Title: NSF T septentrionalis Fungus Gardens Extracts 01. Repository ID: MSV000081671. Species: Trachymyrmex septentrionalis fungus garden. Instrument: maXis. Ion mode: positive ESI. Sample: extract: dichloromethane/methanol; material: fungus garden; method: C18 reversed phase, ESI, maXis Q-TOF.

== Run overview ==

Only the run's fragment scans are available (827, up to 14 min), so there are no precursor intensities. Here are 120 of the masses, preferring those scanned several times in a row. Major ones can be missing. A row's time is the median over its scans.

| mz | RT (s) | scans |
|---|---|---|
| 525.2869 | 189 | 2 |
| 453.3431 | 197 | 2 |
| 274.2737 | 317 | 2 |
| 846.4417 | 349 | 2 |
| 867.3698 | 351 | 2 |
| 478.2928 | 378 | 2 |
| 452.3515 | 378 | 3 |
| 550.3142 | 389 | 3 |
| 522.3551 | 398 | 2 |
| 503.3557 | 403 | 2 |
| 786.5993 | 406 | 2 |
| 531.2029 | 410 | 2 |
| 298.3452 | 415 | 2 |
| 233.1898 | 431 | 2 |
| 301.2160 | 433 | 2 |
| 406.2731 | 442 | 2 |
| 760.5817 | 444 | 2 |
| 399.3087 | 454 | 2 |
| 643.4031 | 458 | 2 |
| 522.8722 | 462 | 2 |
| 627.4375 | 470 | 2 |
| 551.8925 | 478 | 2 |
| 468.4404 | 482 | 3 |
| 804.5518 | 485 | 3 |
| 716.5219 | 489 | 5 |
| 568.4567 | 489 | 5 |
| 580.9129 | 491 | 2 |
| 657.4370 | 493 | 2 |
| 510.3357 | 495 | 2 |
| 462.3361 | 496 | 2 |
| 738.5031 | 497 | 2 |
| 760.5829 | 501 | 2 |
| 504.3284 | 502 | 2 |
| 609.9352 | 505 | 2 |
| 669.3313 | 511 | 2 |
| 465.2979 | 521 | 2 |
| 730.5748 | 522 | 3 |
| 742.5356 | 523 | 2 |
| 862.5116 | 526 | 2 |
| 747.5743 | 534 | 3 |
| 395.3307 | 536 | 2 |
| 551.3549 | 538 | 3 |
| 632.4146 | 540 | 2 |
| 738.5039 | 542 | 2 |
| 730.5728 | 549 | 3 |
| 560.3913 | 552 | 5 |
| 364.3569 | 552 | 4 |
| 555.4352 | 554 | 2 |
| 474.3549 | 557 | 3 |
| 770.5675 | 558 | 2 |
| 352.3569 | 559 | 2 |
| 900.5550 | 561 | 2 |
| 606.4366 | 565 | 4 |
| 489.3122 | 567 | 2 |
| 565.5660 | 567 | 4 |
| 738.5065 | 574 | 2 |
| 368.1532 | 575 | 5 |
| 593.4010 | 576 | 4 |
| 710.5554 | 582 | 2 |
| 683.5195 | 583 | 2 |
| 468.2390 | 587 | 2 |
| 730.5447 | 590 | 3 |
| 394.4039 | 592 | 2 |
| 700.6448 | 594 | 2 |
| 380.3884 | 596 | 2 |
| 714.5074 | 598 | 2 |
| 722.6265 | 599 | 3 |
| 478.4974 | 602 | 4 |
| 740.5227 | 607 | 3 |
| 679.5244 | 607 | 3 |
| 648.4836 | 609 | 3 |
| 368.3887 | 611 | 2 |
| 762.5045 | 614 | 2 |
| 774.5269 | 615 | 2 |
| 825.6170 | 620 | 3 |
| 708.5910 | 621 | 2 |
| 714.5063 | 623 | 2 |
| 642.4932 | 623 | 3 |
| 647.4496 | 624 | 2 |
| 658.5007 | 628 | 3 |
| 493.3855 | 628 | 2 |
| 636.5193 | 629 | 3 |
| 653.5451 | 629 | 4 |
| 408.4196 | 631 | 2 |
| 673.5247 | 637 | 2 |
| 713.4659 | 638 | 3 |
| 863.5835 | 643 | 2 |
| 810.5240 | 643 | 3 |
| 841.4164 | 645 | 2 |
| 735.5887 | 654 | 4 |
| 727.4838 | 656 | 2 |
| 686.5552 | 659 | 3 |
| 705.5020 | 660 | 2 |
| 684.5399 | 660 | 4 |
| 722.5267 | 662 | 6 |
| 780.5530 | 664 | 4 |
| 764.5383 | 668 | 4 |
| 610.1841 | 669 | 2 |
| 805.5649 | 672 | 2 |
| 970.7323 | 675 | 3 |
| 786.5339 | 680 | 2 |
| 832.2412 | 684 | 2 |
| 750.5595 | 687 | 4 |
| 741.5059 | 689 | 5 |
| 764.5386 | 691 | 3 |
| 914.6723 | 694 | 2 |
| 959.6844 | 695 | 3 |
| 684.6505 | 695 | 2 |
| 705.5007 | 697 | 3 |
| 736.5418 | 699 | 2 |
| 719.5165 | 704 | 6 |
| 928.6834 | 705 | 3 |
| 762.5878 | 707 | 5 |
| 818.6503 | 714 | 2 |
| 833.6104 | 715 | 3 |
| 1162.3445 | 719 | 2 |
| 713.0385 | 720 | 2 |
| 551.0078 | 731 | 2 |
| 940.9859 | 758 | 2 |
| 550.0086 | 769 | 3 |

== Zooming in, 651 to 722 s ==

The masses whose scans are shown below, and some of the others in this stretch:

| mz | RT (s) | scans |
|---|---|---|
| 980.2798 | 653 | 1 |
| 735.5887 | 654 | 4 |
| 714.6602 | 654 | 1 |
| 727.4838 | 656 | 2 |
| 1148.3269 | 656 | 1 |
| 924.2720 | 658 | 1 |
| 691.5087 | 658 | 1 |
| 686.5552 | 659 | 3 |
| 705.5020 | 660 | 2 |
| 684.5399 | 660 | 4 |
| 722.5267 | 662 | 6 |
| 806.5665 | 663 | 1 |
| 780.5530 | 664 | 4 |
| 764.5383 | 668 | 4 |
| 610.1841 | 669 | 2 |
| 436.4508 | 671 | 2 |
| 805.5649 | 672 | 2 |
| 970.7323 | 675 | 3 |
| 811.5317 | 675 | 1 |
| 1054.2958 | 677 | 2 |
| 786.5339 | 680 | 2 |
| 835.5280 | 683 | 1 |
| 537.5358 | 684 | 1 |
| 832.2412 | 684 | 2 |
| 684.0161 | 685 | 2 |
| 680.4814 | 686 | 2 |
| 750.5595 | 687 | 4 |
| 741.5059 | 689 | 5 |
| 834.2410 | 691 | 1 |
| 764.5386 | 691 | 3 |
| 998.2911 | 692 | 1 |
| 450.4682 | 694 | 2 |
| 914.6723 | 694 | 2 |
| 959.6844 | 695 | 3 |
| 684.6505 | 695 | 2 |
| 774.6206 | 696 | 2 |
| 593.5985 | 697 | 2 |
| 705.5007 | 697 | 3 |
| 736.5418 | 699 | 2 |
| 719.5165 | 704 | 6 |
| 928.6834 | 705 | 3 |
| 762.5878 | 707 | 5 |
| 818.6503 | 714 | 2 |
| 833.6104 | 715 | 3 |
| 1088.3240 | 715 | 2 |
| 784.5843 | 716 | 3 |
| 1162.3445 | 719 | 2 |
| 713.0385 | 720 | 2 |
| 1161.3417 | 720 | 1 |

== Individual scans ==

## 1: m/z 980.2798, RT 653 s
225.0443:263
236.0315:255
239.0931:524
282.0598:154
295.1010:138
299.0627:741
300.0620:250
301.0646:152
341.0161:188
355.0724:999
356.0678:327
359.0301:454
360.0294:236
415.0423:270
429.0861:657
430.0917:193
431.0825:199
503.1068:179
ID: Reads as siloxane background ion. A better scan would help confirm this. Estimated probability 0.93.

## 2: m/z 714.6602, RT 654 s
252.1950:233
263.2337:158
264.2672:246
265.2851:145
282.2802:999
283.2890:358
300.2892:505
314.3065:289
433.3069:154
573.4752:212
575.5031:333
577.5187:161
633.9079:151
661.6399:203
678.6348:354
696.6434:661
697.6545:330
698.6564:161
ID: Composition C43H88NO6+; not identified further. A better scan would help confirm this.

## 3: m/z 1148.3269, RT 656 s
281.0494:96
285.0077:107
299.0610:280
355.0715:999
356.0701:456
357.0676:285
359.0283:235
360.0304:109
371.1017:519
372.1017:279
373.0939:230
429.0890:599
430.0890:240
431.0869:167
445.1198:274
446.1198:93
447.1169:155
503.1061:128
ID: Reads as siloxane background ion. Estimated probability 0.95.

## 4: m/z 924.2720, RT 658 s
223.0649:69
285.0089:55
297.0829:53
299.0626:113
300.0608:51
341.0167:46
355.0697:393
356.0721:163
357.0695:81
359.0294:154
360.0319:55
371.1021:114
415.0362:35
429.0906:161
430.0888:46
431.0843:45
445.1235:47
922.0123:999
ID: Reads as siloxane background ion. Estimated probability 0.95.

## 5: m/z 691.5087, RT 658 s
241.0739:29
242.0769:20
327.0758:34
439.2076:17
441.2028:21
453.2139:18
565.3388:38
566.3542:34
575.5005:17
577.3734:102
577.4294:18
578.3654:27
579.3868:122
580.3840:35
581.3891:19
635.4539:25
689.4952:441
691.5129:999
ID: Ion formula probably C39H72NaO8+. Another ion of the same compound would help confirm this.

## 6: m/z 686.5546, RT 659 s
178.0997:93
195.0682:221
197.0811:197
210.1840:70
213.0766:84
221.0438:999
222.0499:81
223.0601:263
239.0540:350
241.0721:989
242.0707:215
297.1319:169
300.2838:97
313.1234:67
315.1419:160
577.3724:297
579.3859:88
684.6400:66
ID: Ion formula probably C39H76NO8+. A better scan would help confirm this. Estimated probability 0.81.
Assigned peaks:
297.1319 C15H21O6+
239.0540 C11H11O6+
223.0601 C11H11O5+
221.0438 C11H9O5+
213.0766 C10H13O5+
210.1840 C13H24NO+
197.0811 C10H13O4+
195.0682 C13H9NO+•

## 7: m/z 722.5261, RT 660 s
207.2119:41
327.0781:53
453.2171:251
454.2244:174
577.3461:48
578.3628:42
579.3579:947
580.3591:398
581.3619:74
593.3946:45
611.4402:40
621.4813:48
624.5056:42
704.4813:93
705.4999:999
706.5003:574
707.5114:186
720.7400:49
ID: Ion formula probably C45H73NO4P+. Another ion of the same compound would help confirm this. Estimated probability 0.54.
Assigned peaks:
705.4999 C45H70O4P+
579.3579 C36H52O4P+
454.2244 C27H35O4P+•
453.2171 C27H34O4P+
327.0781 C18H16O4P+

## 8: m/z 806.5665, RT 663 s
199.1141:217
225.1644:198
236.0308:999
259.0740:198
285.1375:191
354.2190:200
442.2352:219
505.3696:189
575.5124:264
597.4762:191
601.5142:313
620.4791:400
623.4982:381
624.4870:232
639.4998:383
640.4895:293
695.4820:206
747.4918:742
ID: Tentatively the lipid PC O-36:4;O (C44H82NO8P, [M+Na]+). Estimated probability 0.58.
Assigned peaks:
747.4918 C41H73NaO8P+
601.5142 C37H70NaO4+
505.3696 C30H52NO3P+•
259.0740 C18H11O2+
225.1644 C17H21+

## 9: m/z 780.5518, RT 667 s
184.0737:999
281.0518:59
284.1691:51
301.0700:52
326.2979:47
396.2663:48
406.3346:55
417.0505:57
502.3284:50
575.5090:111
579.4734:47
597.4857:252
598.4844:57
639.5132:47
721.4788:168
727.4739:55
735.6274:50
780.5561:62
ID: C44H79NO8P+; most likely C44H78NO8P as [M+H]+. No structure assigned. Estimated probability 0.84. Likely class: Glycerophospholipids.
Assigned peaks:
780.5561 precursor
721.4788 C41H70O8P+
598.4844 C38H64NO4+
579.4734 C32H68O6P+
502.3284 C26H49NO6P+
184.0737 C5H15NO4P+

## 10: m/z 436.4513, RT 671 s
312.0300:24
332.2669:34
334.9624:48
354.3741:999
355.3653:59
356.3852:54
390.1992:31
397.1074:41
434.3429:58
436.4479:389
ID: Composition C29H58NO+; not identified further. A better scan would help confirm this. Estimated probability 0.93.
Assigned peaks:
436.4479 precursor
354.3741 C23H48NO+

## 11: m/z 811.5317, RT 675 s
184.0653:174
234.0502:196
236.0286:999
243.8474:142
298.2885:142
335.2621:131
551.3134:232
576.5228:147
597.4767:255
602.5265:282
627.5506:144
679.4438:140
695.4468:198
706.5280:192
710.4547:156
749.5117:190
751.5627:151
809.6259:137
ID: Tentatively the lipid PS 36:2 (C42H78NO10P, [M+Na]+). The selected precursor is its M+1 isotope peak. Estimated probability 0.52.

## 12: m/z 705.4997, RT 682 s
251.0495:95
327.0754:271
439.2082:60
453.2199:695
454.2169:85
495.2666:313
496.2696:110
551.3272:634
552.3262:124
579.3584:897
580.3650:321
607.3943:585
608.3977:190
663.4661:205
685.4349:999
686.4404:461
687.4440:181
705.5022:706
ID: Ion formula probably C45H70O4P+. A better scan would help confirm this.

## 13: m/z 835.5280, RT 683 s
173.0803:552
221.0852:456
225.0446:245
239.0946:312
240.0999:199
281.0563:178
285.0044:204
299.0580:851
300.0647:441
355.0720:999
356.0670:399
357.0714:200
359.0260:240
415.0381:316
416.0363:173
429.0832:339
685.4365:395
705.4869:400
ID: Reads as siloxane background ion. A better scan would help confirm this. Estimated probability 0.93.

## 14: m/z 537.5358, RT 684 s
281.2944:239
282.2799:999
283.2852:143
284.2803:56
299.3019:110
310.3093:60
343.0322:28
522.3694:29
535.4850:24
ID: Tentatively N-[2-(hexadecanoylamino)ethyl]hexadecanamide, CCCCCCCCCCCCCCCC(=O)NCCNC(=O)CCCCCCCCCCCCCCC or a related isomer (C34H68N2O2, [M+H]+). Estimated probability 0.53. Likely class: Fatty Acyls. A better scan would help confirm this.
Assigned peaks:
310.3093 C20H40NO+
282.2799 C18H36NO+
281.2944 C18H37N2+

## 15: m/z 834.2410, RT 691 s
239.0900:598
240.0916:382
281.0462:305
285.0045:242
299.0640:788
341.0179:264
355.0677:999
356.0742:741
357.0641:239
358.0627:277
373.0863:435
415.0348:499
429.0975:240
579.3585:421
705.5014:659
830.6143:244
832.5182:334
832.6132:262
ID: Reads as siloxane background ion. A better scan would help confirm this. Estimated probability 0.93.

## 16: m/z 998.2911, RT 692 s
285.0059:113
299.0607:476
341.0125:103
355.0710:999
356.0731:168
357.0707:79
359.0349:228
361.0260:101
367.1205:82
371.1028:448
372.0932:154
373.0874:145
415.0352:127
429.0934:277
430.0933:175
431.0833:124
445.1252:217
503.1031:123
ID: Reads as siloxane background ion. Estimated probability 0.95.

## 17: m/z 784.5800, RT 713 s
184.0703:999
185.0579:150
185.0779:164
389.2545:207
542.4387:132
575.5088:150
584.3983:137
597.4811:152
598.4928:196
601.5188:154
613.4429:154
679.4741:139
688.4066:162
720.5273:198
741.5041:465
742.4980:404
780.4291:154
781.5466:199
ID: Ion formula probably C44H83NO8P+. A better scan would help confirm this.

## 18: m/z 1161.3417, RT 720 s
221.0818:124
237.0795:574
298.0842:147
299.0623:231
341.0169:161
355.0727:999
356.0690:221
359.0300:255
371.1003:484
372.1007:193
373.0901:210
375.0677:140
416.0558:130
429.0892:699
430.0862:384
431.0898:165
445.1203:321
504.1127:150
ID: Reads as siloxane background ion. Estimated probability 0.95.

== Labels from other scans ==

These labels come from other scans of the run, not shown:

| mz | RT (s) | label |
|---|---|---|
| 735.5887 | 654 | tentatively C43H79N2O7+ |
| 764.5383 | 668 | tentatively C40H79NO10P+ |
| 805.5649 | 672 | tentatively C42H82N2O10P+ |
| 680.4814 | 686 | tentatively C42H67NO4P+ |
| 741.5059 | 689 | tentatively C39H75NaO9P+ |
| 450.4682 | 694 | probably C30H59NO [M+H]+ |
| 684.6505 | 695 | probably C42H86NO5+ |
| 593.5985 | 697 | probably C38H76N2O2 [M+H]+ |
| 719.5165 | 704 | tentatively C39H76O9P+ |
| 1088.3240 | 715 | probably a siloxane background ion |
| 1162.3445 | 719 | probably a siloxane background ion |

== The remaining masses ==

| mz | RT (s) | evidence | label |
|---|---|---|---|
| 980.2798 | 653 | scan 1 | probably a siloxane background ion |
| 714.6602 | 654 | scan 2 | probably C43H88NO6+ |
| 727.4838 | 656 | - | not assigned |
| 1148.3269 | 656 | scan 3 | probably a siloxane background ion |
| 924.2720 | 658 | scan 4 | probably a siloxane background ion |
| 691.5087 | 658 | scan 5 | tentatively C39H72NaO8+ |
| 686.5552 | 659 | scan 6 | tentatively C39H76NO8+ |
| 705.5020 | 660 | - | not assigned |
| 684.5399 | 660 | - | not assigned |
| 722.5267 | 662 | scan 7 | tentatively C45H73NO4P+ |
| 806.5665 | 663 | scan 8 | tentatively PC O-36:4;O, C44H82NO8P [M+Na]+ |
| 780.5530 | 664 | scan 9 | probably C44H78NO8P [M+H]+ |
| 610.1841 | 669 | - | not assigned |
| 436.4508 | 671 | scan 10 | probably C29H58NO+ |
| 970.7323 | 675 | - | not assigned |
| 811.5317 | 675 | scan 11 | perhaps an isotope peak of C42H78NNaO10P+ |
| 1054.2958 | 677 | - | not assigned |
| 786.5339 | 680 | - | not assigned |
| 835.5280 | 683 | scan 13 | probably a siloxane background ion |
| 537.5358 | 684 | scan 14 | tentatively N-[2-(hexadecanoylamino)ethyl]hexadecanamide or an isomer, C34H68N2O2 [M+H]+, usually a lab contaminant |
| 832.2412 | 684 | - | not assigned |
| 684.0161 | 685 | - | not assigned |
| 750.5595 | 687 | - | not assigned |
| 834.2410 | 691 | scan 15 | probably a siloxane background ion |
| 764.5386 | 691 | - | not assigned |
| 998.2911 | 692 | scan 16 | probably a siloxane background ion |
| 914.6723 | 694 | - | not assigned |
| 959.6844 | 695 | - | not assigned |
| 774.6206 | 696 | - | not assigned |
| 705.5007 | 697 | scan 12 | tentatively C45H70O4P+ |
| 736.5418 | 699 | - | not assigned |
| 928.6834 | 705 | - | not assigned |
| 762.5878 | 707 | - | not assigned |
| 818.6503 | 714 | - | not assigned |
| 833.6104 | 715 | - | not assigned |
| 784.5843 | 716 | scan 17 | tentatively C44H83NO8P+ |
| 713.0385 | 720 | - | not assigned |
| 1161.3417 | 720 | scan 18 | probably a siloxane background ion |